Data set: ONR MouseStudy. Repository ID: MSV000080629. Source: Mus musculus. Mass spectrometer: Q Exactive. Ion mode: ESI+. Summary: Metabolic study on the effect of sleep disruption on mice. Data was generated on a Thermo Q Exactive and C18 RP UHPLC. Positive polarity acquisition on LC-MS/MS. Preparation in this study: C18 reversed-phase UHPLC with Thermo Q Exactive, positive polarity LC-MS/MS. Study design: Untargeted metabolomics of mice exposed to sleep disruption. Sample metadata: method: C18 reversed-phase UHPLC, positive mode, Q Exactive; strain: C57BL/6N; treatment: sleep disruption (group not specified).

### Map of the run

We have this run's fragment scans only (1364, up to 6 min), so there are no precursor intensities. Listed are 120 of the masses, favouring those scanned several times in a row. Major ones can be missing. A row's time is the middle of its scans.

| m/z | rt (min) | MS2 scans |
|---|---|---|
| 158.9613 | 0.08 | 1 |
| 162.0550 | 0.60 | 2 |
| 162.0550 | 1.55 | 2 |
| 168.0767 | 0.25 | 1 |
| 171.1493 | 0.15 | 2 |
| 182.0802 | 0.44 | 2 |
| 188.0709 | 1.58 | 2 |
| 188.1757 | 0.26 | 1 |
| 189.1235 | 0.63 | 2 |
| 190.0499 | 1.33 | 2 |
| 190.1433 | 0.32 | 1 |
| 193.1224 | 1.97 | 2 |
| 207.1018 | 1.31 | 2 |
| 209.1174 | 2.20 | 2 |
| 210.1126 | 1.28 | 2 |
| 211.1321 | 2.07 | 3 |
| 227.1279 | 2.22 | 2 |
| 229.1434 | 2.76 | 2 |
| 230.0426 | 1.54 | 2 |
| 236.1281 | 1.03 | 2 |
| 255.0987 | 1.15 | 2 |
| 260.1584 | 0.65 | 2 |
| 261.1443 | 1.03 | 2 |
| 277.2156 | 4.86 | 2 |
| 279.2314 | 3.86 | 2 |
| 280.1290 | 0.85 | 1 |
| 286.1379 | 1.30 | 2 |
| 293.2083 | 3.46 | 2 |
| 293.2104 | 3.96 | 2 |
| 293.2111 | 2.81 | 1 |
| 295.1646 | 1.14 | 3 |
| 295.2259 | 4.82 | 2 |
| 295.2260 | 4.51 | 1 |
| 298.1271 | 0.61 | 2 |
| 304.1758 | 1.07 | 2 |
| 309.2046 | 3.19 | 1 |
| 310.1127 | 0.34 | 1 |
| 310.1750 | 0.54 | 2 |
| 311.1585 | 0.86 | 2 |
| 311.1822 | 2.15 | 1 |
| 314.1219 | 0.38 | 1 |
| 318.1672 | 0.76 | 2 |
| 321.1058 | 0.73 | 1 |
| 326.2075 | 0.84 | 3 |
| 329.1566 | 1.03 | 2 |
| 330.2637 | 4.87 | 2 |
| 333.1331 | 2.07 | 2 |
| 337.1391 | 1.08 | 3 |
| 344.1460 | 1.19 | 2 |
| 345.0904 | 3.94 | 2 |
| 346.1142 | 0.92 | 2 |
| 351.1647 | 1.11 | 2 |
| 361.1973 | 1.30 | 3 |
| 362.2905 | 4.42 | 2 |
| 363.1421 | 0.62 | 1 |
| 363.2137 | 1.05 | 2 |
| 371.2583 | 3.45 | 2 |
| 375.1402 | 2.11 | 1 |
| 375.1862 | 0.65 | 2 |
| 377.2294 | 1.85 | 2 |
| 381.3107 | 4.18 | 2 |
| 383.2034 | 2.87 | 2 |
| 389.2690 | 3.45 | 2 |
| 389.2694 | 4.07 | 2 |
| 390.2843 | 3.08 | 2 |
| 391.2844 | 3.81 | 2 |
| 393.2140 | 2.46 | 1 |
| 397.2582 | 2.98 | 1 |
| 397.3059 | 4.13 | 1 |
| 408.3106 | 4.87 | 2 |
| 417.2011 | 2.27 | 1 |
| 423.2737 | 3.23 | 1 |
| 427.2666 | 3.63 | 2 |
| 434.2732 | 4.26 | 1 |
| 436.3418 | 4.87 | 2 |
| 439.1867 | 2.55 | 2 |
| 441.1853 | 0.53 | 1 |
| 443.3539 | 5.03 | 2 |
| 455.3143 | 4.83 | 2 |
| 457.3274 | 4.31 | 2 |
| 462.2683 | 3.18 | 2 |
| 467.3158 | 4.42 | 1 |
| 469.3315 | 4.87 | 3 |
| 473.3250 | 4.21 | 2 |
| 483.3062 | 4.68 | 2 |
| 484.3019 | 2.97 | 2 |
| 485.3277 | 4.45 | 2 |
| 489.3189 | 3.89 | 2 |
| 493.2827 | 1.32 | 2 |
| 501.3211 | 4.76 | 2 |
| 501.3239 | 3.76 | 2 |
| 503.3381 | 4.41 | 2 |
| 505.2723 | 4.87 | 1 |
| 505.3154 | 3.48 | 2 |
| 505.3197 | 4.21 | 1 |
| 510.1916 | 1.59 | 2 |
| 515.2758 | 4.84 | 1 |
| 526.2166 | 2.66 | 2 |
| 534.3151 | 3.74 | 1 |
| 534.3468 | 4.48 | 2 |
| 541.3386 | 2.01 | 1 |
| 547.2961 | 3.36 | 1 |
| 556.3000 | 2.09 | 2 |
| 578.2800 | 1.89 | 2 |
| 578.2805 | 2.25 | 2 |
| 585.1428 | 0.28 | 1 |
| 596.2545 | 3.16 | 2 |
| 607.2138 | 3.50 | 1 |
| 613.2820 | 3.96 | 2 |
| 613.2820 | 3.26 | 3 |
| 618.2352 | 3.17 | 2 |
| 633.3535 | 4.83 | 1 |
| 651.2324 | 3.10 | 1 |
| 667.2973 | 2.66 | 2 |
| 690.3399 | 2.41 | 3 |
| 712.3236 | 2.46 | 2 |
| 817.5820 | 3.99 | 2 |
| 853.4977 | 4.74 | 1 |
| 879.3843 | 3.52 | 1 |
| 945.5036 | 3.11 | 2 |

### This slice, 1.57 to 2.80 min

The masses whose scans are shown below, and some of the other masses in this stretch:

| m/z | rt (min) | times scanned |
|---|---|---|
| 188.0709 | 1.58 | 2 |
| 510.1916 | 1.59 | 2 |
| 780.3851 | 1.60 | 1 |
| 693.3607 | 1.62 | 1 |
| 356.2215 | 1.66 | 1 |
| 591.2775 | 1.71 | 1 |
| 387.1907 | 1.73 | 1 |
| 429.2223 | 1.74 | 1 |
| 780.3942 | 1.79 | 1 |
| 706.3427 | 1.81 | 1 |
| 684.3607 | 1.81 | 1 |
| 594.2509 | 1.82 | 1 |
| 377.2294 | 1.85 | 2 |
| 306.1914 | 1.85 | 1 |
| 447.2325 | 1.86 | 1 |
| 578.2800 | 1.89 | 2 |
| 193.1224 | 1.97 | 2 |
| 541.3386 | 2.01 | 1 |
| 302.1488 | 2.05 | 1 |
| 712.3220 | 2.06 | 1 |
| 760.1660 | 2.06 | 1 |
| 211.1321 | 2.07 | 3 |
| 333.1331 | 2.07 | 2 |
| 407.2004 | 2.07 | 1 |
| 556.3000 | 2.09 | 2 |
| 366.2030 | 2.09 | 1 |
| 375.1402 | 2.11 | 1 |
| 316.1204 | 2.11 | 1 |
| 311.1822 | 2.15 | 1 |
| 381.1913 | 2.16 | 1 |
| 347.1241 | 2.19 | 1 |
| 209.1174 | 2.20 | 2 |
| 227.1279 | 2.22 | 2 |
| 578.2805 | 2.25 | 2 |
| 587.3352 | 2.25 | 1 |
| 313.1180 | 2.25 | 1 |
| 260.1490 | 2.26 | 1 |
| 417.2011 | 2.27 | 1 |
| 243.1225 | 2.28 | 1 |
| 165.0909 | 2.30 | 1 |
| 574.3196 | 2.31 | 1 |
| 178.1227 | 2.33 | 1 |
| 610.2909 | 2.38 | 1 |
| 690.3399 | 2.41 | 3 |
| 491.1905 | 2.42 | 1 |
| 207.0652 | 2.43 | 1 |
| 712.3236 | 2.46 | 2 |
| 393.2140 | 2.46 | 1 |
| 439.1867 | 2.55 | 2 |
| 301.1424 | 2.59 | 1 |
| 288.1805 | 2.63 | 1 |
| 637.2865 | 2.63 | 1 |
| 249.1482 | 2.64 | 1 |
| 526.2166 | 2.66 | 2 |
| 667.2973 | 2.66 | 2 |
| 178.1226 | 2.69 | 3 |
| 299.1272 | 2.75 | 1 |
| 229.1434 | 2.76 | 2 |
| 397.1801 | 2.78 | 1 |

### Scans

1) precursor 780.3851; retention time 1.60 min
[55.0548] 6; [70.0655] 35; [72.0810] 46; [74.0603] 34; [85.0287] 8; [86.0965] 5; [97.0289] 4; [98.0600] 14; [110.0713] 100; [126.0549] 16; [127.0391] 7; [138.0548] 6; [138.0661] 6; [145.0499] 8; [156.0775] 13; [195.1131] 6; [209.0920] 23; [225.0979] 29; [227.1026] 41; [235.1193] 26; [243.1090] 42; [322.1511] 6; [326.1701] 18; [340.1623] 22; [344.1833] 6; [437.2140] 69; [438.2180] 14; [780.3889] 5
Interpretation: Best ion formula, uncertain: C34H54N9O12+.
Peak formulas, by exact mass: 780.3889: precursor; 235.1193: C11H15N4O2+; 227.1026: C10H15N2O4+; 209.0920: C10H13N2O3+; 195.1131: C10H15N2O2+; 156.0775: C6H10N3O2+; 145.0499: C6H9O4+; 138.0661: C6H8N3O+; 138.0548: C7H8NO2+; 127.0391: C6H7O3+; 126.0549: C6H8NO2+; 110.0713: C5H8N3+; 98.0600: C5H8NO+; 97.0289: C5H5O2+; 86.0965: C5H12N+; 85.0287: C4H5O2+; 74.0603: C3H8NO+; 72.0810: C4H10N+; 70.0655: C4H8N+; 55.0548: C4H7+
Chance of each structure for C34H53N9O12 [M+H]+: CC(=O)NC(C(=O)NC(C(=O)NC(C(=O)N1CCCC1C(=O)N1CCCC1C(=O)NC(Cc1cnc[nH]1)C(=O)NC(CO)C(=O)O)C(C)C)C(C)O)C(C)O (in silico), p=16%; none of these, p=84%

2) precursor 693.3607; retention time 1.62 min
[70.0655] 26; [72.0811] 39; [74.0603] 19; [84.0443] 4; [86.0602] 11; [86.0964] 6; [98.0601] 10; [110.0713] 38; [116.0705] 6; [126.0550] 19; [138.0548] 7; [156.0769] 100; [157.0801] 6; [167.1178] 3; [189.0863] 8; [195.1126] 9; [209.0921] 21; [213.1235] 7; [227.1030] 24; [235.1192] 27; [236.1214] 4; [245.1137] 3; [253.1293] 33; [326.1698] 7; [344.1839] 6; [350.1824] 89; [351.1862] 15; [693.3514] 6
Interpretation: Best ion formula, uncertain: C31H49N8O10+.
Peak formulas, by exact mass: 693.3514: precursor; 235.1192: C11H15N4O2+; 213.1235: C10H17N2O3+; 209.0921: C10H13N2O3+; 195.1126: C10H15N2O2+; 189.0863: C7H13N2O4+; 156.0769: C6H10N3O2+; 138.0548: C7H8NO2+; 126.0550: C6H8NO2+; 116.0705: C5H10NO2+; 110.0713: C5H8N3+; 98.0601: C5H8NO+; 86.0964: C5H12N+; 86.0602: C4H8NO+; 74.0603: C3H8NO+; 72.0811: C4H10N+; 70.0655: C4H8N+

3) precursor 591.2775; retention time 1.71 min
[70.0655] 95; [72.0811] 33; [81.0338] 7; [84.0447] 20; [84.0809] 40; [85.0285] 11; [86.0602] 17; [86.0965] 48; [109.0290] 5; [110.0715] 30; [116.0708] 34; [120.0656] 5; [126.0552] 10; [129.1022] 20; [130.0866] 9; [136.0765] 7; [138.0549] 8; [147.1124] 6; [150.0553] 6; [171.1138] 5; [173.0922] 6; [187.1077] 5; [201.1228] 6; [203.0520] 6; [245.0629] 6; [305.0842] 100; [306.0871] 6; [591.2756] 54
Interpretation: Small ions: 147.1124 C6H15N2O2+, 136.0765 C8H10NO+, 130.0866 C6H12NO2+, 126.0552 C6H8NO2+, 120.0656 C4H10NO3+, 116.0708 C5H10NO2+, 109.0290 C6H5O2+, 86.0965 C5H12N+, 86.0602 C4H8NO+, 85.0285 C4H5O2+, 84.0809 C5H10N+, 84.0447 C4H6NO+, 81.0338 C5H5O+, 72.0811 C4H10N+, 70.0655 C4H8N+. Possible markers: 86.0965 (leucine or isoleucine immonium), 84.0809 (lysine or pipecolate immonium), 84.0447 (glutamate or glutamine fragment).

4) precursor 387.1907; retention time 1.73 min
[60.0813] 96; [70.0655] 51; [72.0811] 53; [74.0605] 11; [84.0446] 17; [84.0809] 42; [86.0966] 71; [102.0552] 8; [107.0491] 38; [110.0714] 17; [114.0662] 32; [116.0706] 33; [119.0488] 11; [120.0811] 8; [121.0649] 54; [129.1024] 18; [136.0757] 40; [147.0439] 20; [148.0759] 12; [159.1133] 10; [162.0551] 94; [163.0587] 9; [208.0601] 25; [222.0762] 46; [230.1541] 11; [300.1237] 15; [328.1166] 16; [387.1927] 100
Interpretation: C21H27N2O5+; most likely C21H27N2O5 as [M]+. No structure assigned.
Peak formulas, by exact mass: 387.1927: precursor; 328.1166: C18H18NO5+ loss of C3H9N; 300.1237: C17H18NO4+ loss of C4H9NO; 230.1541: C15H20NO+; 222.0762: C11H12NO4+; 208.0601: C10H10NO4+; 162.0551: C9H8NO2+; 159.1133: C7H15N2O2+; 148.0759: C9H10NO+; 147.0439: C9H7O2+; 136.0757: C8H10NO+; 129.1024: C6H13N2O+; 121.0649: C8H9O+; 120.0811: C8H10N+; 119.0488: C8H7O+; 116.0706: C5H10NO2+; 107.0491: C7H7O+; 102.0552: C4H8NO2+; 86.0966: C5H12N+; 84.0809: C5H10N+; 84.0446: C4H6NO+; 74.0605: C3H8NO+; 72.0811: C4H10N+; 70.0655: C4H8N+; 60.0813: C3H10N+
Chance of each structure for C21H27N2O5 [M]+: C[N+](C)(C)C(Cc1ccc(O)cc1)C(=O)NC(Cc1ccc(O)cc1)C(=O)O (in silico), p=22%; none of these, p=78%

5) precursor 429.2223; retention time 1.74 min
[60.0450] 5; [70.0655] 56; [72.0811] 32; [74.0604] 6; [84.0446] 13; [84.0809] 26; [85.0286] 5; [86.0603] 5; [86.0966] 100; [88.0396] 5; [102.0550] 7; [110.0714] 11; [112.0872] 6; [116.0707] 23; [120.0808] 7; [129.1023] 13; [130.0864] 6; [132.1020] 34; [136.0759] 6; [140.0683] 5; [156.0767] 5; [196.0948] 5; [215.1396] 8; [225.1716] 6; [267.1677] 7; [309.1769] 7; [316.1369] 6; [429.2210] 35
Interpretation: Small ions: 156.0767 C6H10N3O2+, 136.0759 C8H10NO+, 130.0864 C6H12NO2+, 120.0808 C8H10N+, 116.0707 C5H10NO2+, 102.0550 C4H8NO2+, 86.0966 C5H12N+, 84.0809 C5H10N+, 84.0446 C4H6NO+, 74.0604 C3H8NO+, 72.0811 C4H10N+, 70.0655 C4H8N+, 60.0450 C2H6NO+. Possible markers: 86.0966 (leucine or isoleucine immonium), 84.0809 (lysine or pipecolate immonium), 70.0655 (proline immonium). Ranked ion formulas (unconfirmed): C20H33N2O8+ 0.25.

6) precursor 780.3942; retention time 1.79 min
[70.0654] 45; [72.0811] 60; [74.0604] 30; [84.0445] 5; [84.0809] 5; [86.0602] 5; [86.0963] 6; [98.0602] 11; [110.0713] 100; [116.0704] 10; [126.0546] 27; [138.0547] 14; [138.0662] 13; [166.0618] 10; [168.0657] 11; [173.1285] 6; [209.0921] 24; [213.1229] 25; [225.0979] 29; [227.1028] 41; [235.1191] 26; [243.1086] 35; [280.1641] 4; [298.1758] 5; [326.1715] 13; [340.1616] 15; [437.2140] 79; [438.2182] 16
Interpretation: Best ion formula, uncertain: C34H54N9O12+.
Peak formulas, by exact mass: 235.1191: C11H15N4O2+; 213.1229: C10H17N2O3+; 209.0921: C10H13N2O3+; 173.1285: C8H17N2O2+; 168.0657: C8H10NO3+; 166.0618: C7H8N3O2+; 138.0662: C6H8N3O+; 138.0547: C7H8NO2+; 126.0546: C6H8NO2+; 116.0704: C5H10NO2+; 110.0713: C5H8N3+; 98.0602: C5H8NO+; 86.0963: C5H12N+; 86.0602: C4H8NO+; 84.0809: C5H10N+; 84.0445: C4H6NO+; 74.0604: C3H8NO+; 72.0811: C4H10N+; 70.0654: C4H8N+
Chance of each structure for C34H53N9O12 [M+H]+: CC(=O)NC(C(=O)NC(C(=O)NC(C(=O)N1CCCC1C(=O)N1CCCC1C(=O)NC(Cc1cnc[nH]1)C(=O)NC(CO)C(=O)O)C(C)C)C(C)O)C(C)O (in silico), p=16%; none of these, p=84%

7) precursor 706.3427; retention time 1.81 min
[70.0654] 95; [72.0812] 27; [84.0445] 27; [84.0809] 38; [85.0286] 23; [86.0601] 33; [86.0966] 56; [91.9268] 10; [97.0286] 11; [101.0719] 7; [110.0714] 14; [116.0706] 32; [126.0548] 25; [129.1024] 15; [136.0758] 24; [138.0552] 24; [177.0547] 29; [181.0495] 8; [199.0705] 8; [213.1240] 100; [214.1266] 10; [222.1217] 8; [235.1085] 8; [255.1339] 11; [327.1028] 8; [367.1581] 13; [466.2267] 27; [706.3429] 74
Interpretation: C30H49N7NaO11+; most likely C30H49N7O11 as [M+Na]+. No structure assigned. This ion alone may not settle the call.
Peak formulas, by exact mass: 706.3429: precursor; 222.1217: C9H17N3NaO2+; 177.0547: C10H9O3+; 138.0552: C7H8NO2+; 136.0758: C8H10NO+; 129.1024: C6H13N2O+; 126.0548: C6H8NO2+; 116.0706: C5H10NO2+; 110.0714: C5H8N3+; 101.0719: C4H9N2O+; 97.0286: C5H5O2+; 86.0966: C5H12N+; 86.0601: C4H8NO+; 85.0286: C4H5O2+; 84.0809: C5H10N+; 84.0445: C4H6NO+; 72.0812: C4H10N+; 70.0654: C4H8N+

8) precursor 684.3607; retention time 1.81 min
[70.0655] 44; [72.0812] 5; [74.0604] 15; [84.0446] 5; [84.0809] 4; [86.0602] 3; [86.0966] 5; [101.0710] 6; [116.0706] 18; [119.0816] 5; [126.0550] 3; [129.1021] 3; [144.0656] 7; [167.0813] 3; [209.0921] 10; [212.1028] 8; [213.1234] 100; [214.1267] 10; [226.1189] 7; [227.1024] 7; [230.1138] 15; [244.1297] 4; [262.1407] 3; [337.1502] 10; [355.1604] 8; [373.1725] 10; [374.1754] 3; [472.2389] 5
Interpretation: Appears at about the same time as scan 7, and together they fit one molecule, C30H49N7O11, as [M+Na]+ there and [M+H]+ here. The ion is then C30H50N7O11+.
Peak formulas, by exact mass: 227.1024: C10H15N2O4+; 226.1189: C10H16N3O3+; 213.1234: C10H17N2O3+; 212.1028: C9H14N3O3+; 209.0921: C10H13N2O3+; 144.0656: C6H10NO3+; 119.0816: C4H11N2O2+; 116.0706: C5H10NO2+; 101.0710: C4H9N2O+; 86.0966: C5H12N+; 84.0446: C4H6NO+; 74.0604: C3H8NO+; 72.0812: C4H10N+; 70.0655: C4H8N+
Chance of each structure for C30H49N7O11 [M+H]+: CC(=O)NC(C(=O)NC(C(=O)NC(CCC(N)=O)C(=O)NC(C(=O)N1CCCC1C(=O)N1CCCC1C(=O)O)C(C)C)C(C)O)C(C)O (in silico), p=20%; none of these, p=80%

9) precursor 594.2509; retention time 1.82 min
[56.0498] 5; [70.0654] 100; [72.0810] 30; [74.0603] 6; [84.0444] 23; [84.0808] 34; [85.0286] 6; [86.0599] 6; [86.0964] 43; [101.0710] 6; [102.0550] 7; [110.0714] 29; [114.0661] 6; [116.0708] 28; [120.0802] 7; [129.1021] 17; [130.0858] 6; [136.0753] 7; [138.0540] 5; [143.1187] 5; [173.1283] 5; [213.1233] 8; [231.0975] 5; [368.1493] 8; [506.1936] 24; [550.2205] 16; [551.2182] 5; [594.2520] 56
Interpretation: Small ions: 120.0802 C8H10N+, 116.0708 C5H10NO2+, 114.0661 C4H8N3O+, 102.0550 C4H8NO2+, 101.0710 C4H9N2O+, 86.0964 C5H12N+, 86.0599 C4H8NO+, 85.0286 C4H5O2+, 84.0808 C5H10N+, 84.0444 C4H6NO+, 74.0603 C3H8NO+, 72.0810 C4H10N+, 70.0654 C4H8N+. Possible markers: 86.0964 (leucine or isoleucine immonium), 84.0808 (lysine or pipecolate immonium), 84.0444 (glutamate or glutamine fragment).

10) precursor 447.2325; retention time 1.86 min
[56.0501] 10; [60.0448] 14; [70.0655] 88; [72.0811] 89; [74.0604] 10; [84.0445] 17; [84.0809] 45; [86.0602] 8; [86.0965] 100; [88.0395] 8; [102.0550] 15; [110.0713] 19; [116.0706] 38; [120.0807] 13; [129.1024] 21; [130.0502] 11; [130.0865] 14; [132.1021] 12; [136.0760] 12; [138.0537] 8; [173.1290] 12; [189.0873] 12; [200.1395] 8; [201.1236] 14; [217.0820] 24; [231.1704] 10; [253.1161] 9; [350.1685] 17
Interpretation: Best ion formula, uncertain: C20H35N2O9+. This ion alone may not settle the call.
Peak formulas, by exact mass: 231.1704: C11H23N2O3+; 217.0820: C8H13N2O5+; 201.1236: C9H17N2O3+; 189.0873: C7H13N2O4+; 173.1290: C8H17N2O2+; 136.0760: C8H10NO+; 132.1021: C6H14NO2+; 130.0865: C6H12NO2+; 130.0502: C5H8NO3+; 129.1024: C6H13N2O+; 120.0807: C8H10N+; 116.0706: C5H10NO2+; 102.0550: C4H8NO2+; 88.0395: C3H6NO2+; 86.0965: C5H12N+; 86.0602: C4H8NO+; 84.0809: C5H10N+; 84.0445: C4H6NO+; 74.0604: C3H8NO+; 72.0811: C4H10N+; 70.0655: C4H8N+; 60.0448: C2H6NO+; 56.0501: C3H6N+

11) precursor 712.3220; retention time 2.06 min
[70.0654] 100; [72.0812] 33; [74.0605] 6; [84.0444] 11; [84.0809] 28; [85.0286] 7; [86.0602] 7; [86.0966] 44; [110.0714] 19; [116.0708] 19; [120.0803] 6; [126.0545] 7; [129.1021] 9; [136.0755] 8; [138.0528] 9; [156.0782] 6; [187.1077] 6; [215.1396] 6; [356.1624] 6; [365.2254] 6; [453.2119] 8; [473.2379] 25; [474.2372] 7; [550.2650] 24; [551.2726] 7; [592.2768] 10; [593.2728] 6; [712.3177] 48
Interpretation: C30H51N5NaO11S+; most likely C30H51N5O11S as [M+Na]+. No structure assigned. This ion alone may not settle the call.
Peak formulas, by exact mass: 712.3177: precursor; 187.1077: C8H15N2O3+; 156.0782: C9H11NNa+; 138.0528: C5H9NNaO2+; 136.0755: C8H10NO+; 129.1021: C6H13N2O+; 126.0545: C6H8NO2+; 120.0803: C8H10N+; 116.0708: C5H10NO2+; 110.0714: C5H8N3+; 86.0966: C5H12N+; 86.0602: C4H8NO+; 85.0286: C4H5O2+; 84.0809: C5H10N+; 84.0444: C4H6NO+; 74.0605: C3H8NO+; 72.0812: C4H10N+; 70.0654: C4H8N+

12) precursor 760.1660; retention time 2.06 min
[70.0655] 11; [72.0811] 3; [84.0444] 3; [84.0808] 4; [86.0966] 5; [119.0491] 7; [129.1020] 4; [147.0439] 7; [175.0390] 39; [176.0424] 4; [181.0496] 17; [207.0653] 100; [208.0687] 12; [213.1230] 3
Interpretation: Small ions: 86.0966 C5H12N+, 70.0655 C4H8N+.

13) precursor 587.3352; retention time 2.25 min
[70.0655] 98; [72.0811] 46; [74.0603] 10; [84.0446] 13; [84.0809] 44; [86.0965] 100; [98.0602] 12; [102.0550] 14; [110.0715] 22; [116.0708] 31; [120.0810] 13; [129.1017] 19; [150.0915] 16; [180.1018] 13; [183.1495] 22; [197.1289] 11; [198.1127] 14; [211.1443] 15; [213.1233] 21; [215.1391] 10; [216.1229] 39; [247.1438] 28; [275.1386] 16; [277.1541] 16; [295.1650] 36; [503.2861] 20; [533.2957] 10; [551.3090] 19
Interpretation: Small ions: 150.0915 C9H12NO+, 120.0810 C8H10N+, 116.0708 C5H10NO2+, 102.0550 C4H8NO2+, 98.0602 C5H8NO+, 86.0965 C5H12N+, 84.0809 C5H10N+, 84.0446 C4H6NO+, 74.0603 C3H8NO+, 72.0811 C4H10N+, 70.0655 C4H8N+. Possible markers: 86.0965 (leucine or isoleucine immonium), 84.0809 (lysine or pipecolate immonium), 70.0655 (proline immonium).

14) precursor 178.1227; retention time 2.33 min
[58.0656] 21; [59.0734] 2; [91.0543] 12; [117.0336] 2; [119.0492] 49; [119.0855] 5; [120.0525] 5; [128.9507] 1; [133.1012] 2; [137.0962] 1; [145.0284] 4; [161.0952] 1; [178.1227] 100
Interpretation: Ion formula C11H16NO+; adduct and structure open.
Peak formulas, by exact mass: 178.1227: precursor; 133.1012: C10H13+ loss of CH3NO; 119.0855: C9H11+ loss of C2H5NO; 119.0492: C8H7O+ loss of C3H9N; 91.0543: C7H7+ loss of C4H9NO; 58.0656: C3H8N+
Chance of each structure for C11H16NO [M]+: (3-formylphenyl)methyl-trimethylazanium, C[N+](C)(C)Cc1cccc(C=O)c1, p=8%; (2-formylphenyl)methyl-trimethylazanium, C[N+](C)(C)Cc1ccccc1C=O, p=5%; none of these, p=87%

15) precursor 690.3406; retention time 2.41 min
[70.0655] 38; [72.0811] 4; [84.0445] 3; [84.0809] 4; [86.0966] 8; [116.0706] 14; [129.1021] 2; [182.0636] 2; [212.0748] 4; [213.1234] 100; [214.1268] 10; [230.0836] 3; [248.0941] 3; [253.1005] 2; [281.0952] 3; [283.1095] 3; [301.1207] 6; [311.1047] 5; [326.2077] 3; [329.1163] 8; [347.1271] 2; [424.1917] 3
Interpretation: Ion formula C30H52N5O11S+; adduct and structure open.
Peak formulas, by exact mass: 213.1234: C10H17N2O3+; 212.0748: C10H14NO2S+; 116.0706: C5H10NO2+; 86.0966: C5H12N+; 70.0655: C4H8N+

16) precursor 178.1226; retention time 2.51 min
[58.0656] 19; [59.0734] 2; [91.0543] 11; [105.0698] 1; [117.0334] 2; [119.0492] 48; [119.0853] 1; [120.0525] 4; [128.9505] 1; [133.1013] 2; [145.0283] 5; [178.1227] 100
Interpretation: Ion formula C11H16NO+; adduct and structure open.
Peak formulas, by exact mass: 178.1227: precursor; 119.0492: C8H7O+ loss of C3H9N; 91.0543: C7H7+ loss of C4H9NO; 58.0656: C3H8N+
Chance of each structure for C11H16NO [M]+: (3-formylphenyl)methyl-trimethylazanium, C[N+](C)(C)Cc1cccc(C=O)c1, p=34%; (2-formylphenyl)methyl-trimethylazanium, C[N+](C)(C)Cc1ccccc1C=O, p=27%; trimethyl(phenacyl)azanium, C[N+](C)(C)CC(=O)c1ccccc1, p=16%; (4-formylphenyl)methyl-trimethylazanium, C[N+](C)(C)Cc1ccc(C=O)cc1, p=4%; none of these, p=19%

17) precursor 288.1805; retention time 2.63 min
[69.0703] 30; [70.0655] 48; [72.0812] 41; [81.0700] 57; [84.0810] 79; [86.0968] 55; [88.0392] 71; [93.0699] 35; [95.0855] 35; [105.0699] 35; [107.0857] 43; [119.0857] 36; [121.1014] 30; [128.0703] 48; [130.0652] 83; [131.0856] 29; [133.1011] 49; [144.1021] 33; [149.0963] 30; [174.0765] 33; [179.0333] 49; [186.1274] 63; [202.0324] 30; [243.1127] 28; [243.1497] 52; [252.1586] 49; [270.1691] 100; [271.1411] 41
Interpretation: C14H26NO5+; most likely C14H25NO5 as [M+H]+. No structure assigned.
Peak formulas, by exact mass: 270.1691: C14H24NO4+ loss of H2O; 252.1586: C14H22NO3+ loss of 2 H2O; 186.1274: C13H16N+; 174.0765: C7H12NO4+; 149.0963: C10H13O+; 144.1021: C7H14NO2+; 133.1011: C10H13+; 131.0856: C10H11+; 130.0652: C9H8N+; 128.0703: C6H10NO2+; 119.0857: C9H11+; 107.0857: C8H11+; 105.0699: C8H9+; 95.0855: C7H11+; 93.0699: C7H9+; 88.0392: C3H6NO2+; 86.0968: C5H12N+; 84.0810: C5H10N+; 81.0700: C6H9+; 72.0812: C4H10N+; 70.0655: C4H8N+; 69.0703: C5H9+

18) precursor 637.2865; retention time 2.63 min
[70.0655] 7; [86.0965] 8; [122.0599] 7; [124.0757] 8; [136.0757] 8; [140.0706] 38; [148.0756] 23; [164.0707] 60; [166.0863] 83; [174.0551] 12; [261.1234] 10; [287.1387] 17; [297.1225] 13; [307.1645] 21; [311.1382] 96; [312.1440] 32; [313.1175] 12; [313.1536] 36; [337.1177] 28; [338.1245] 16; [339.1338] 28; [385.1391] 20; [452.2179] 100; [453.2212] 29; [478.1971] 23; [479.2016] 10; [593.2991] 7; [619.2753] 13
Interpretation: C33H41N4O9+; most likely C33H40N4O9 as [M+H]+. No structure assigned.
Peak formulas, by exact mass: 619.2753: C33H39N4O8+ loss of H2O; 593.2991: C32H41N4O7+ loss of CO2; 478.1971: C26H28N3O6+; 452.2179: C25H30N3O5+; 385.1391: C20H21N2O6+; 339.1338: C19H19N2O4+; 338.1245: C16H20NO7+; 337.1177: C19H17N2O4+; 313.1536: C18H21N2O3+; 313.1175: C17H17N2O4+; 311.1382: C18H19N2O3+; 307.1645: C16H23N2O4+; 297.1225: C17H17N2O3+; 287.1387: C16H19N2O3+; 261.1234: C14H17N2O3+; 174.0551: C10H8NO2+; 166.0863: C9H12NO2+; 164.0707: C9H10NO2+; 148.0756: C9H10NO+; 140.0706: C7H10NO2+; 136.0757: C8H10NO+; 124.0757: C7H10NO+; 122.0599: C7H8NO+; 86.0965: C5H12N+; 70.0655: C4H8N+
Chance of each structure for C33H40N4O9 [M+H]+: CC1=C(CCC(=O)O)C(=Cc2[nH]c(CC3NC(=O)C(C(O)CO)=C3C)c(C)c2CCC(=O)O)N=C1C=C1NC(=O)C(C)=C1CCO (in silico), p=6%; Cc1c(C=O)[nH]c(Cc2[nH]c3c(c2C)C(=O)C(C(=O)O)C3c2[nH]c(CC3NC(=O)C(CO)C3C)c(C)c2CCC(=O)O)c1CCO (in silico), p=5%; none of these, p=89%

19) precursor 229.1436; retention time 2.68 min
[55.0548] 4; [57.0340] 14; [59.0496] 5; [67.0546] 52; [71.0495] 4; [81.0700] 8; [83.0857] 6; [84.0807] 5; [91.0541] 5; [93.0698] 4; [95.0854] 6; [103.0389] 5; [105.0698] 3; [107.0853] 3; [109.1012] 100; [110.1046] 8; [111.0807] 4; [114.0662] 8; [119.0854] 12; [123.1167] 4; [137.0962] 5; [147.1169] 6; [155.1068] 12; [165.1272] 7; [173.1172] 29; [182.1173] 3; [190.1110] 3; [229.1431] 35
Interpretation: C12H21O4+; most likely C12H20O4 as [M+H]+. No structure assigned.
Peak formulas, by exact mass: 229.1431: precursor; 173.1172: C9H17O3+ loss of C3H4O; 165.1272: C11H17O+ loss of CH2O2 + H2O; 155.1068: C9H15O2+ loss of C3H6O2; 147.1169: C11H15+; 137.0962: C9H13O+ loss of C3H8O3; 119.0854: C9H11+; 111.0807: C7H11O+; 109.1012: C8H13+; 103.0389: C4H7O3+; 95.0854: C7H11+; 91.0541: C7H7+; 83.0857: C6H11+; 81.0700: C6H9+; 71.0495: C4H7O+; 67.0546: C5H7+; 59.0496: C3H7O+; 57.0340: C3H5O+; 55.0548: C4H7+

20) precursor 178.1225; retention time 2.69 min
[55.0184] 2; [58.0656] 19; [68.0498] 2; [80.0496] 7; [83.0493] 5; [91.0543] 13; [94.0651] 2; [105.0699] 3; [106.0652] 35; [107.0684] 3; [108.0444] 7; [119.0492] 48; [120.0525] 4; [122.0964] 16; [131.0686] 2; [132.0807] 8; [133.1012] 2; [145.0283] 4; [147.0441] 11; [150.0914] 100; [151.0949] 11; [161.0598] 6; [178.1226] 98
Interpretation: Ion formula C11H16NO+; adduct and structure open.
Peak formulas, by exact mass: 178.1226: precursor; 150.0914: C9H12NO+ loss of C2H4; 132.0807: C9H10N+ loss of C2H6O; 122.0964: C8H12N+ loss of C3H4O; 119.0492: C8H7O+ loss of C3H9N; 108.0444: C6H6NO+ loss of C5H10; 106.0652: C7H8N+ loss of C4H8O; 91.0543: C7H7+ loss of C4H9NO; 83.0493: C5H7O+ loss of C6H9N; 80.0496: C5H6N+ loss of C6H10O; 58.0656: C3H8N+

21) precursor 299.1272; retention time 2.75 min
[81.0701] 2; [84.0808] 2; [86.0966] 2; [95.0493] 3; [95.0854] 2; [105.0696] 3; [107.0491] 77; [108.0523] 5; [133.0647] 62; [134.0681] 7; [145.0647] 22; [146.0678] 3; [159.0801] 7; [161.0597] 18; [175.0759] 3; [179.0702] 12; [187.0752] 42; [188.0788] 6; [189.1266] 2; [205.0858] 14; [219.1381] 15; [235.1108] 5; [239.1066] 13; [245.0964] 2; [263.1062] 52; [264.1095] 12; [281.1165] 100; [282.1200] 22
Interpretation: Formula C18H18O4, ion [M+H]+. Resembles Enterolactone (O=C1OCC(Cc2cccc(O)c2)C1Cc1cccc(O)c1) but not peak for peak; possibly an isomer.
Peak formulas, by exact mass: 281.1165: C18H17O3+ loss of H2O; 263.1062: C18H15O2+ loss of 2 H2O; 239.1066: C16H15O2+ loss of C2H4O2; 235.1108: C17H15O+ loss of CH2O2 + H2O; 205.0858: C12H13O3+ loss of C6H6O; 187.0752: C12H11O2+; 179.0702: C10H11O3+; 161.0597: C10H9O2+; 159.0801: C11H11O+; 145.0647: C10H9O+; 133.0647: C9H9O+; 107.0491: C7H7O+

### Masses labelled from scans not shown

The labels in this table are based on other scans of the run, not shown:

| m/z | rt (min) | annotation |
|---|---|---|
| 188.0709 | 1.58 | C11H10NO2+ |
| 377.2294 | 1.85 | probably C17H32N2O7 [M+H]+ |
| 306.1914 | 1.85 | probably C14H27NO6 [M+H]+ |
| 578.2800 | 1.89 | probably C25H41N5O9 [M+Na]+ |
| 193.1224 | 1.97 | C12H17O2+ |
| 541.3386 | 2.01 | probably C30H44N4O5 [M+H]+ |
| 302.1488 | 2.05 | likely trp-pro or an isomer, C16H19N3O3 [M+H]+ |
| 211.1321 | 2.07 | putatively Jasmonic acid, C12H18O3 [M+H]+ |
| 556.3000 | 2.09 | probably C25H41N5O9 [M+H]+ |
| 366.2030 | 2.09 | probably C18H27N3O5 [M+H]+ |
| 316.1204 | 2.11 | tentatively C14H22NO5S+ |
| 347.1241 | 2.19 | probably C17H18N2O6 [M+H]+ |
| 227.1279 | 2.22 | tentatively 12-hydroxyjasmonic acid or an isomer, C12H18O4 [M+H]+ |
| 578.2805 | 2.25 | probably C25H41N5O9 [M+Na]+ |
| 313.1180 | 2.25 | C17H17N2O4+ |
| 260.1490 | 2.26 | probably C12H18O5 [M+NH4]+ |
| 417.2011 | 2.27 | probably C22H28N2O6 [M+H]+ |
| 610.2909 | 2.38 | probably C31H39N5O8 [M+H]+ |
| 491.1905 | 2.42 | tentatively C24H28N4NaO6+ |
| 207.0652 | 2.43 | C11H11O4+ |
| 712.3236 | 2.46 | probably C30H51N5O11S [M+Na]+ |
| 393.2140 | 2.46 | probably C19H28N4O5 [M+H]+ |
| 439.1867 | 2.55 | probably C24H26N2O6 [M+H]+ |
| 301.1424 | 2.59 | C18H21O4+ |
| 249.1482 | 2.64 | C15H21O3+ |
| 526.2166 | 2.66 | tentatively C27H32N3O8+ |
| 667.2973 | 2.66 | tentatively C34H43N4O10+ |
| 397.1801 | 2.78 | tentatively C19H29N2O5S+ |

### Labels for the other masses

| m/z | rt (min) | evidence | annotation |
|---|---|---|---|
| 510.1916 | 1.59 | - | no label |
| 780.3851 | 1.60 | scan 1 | tentatively C34H54N9O12+ |
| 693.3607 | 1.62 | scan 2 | tentatively C31H49N8O10+ |
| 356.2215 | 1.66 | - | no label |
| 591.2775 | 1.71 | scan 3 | no label |
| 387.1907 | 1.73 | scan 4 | probably C21H27N2O5 [M]+ |
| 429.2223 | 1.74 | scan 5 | no label |
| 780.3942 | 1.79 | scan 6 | tentatively C34H54N9O12+ |
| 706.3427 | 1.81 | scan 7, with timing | probably [M+Na]+ of the molecule that gives 684.3607 (C30H49N7O11) |
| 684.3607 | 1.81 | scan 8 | probably C30H49N7O11 [M+H]+ |
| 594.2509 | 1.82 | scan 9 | no label |
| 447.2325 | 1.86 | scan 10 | tentatively C20H35N2O9+ |
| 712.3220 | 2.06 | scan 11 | probably C30H51N5O11S [M+Na]+ |
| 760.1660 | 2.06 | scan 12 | no label |
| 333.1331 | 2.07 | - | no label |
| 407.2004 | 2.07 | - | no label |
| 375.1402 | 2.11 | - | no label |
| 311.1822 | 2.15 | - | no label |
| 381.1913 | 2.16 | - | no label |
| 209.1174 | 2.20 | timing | probably [M+H-H2O]+ of the molecule that gives 227.1279 (tentatively 12-hydroxyjasmonic acid or an isomer) |
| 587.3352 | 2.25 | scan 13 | no label |
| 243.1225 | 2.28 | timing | probably [M+H]+ of the molecule that gives 260.1490 (C12H18O5) |
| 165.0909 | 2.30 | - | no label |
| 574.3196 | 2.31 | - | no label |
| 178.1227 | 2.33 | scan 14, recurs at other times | C11H16NO+ (perhaps background, or a peak's tail) |
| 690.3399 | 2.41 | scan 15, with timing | probably [M+H]+ of the molecule that gives 712.3236 (C30H51N5O11S) |
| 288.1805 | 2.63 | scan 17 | probably C14H25NO5 [M+H]+ |
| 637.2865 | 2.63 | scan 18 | probably C33H40N4O9 [M+H]+ |
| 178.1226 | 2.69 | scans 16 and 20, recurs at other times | C11H16NO+ (perhaps background, or a peak's tail) |
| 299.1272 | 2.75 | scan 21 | tentatively Enterolactone or an isomer, C18H18O4 [M+H]+ |
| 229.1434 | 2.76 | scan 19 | probably C12H20O4 [M+H]+ |

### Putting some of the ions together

- At 1.81 min, 2 masses probably come from one molecule, C30H49N7O11: 684.3607 [M+H]+ and 706.3427 [M+Na]+.
- At 2.22 min, 2 masses probably come from one molecule, tentatively 12-hydroxyjasmonic acid or an isomer (C12H18O4): 227.1279 [M+H]+ and 209.1174 [M+H-H2O]+.
- At 2.26 min, 2 masses probably come from one molecule, C12H18O5: 260.1490 [M+NH4]+ and 243.1225 [M+H]+.
- At 2.46 min, 2 masses probably come from one molecule, C30H51N5O11S: 712.3236 [M+Na]+ and 690.3399 [M+H]+.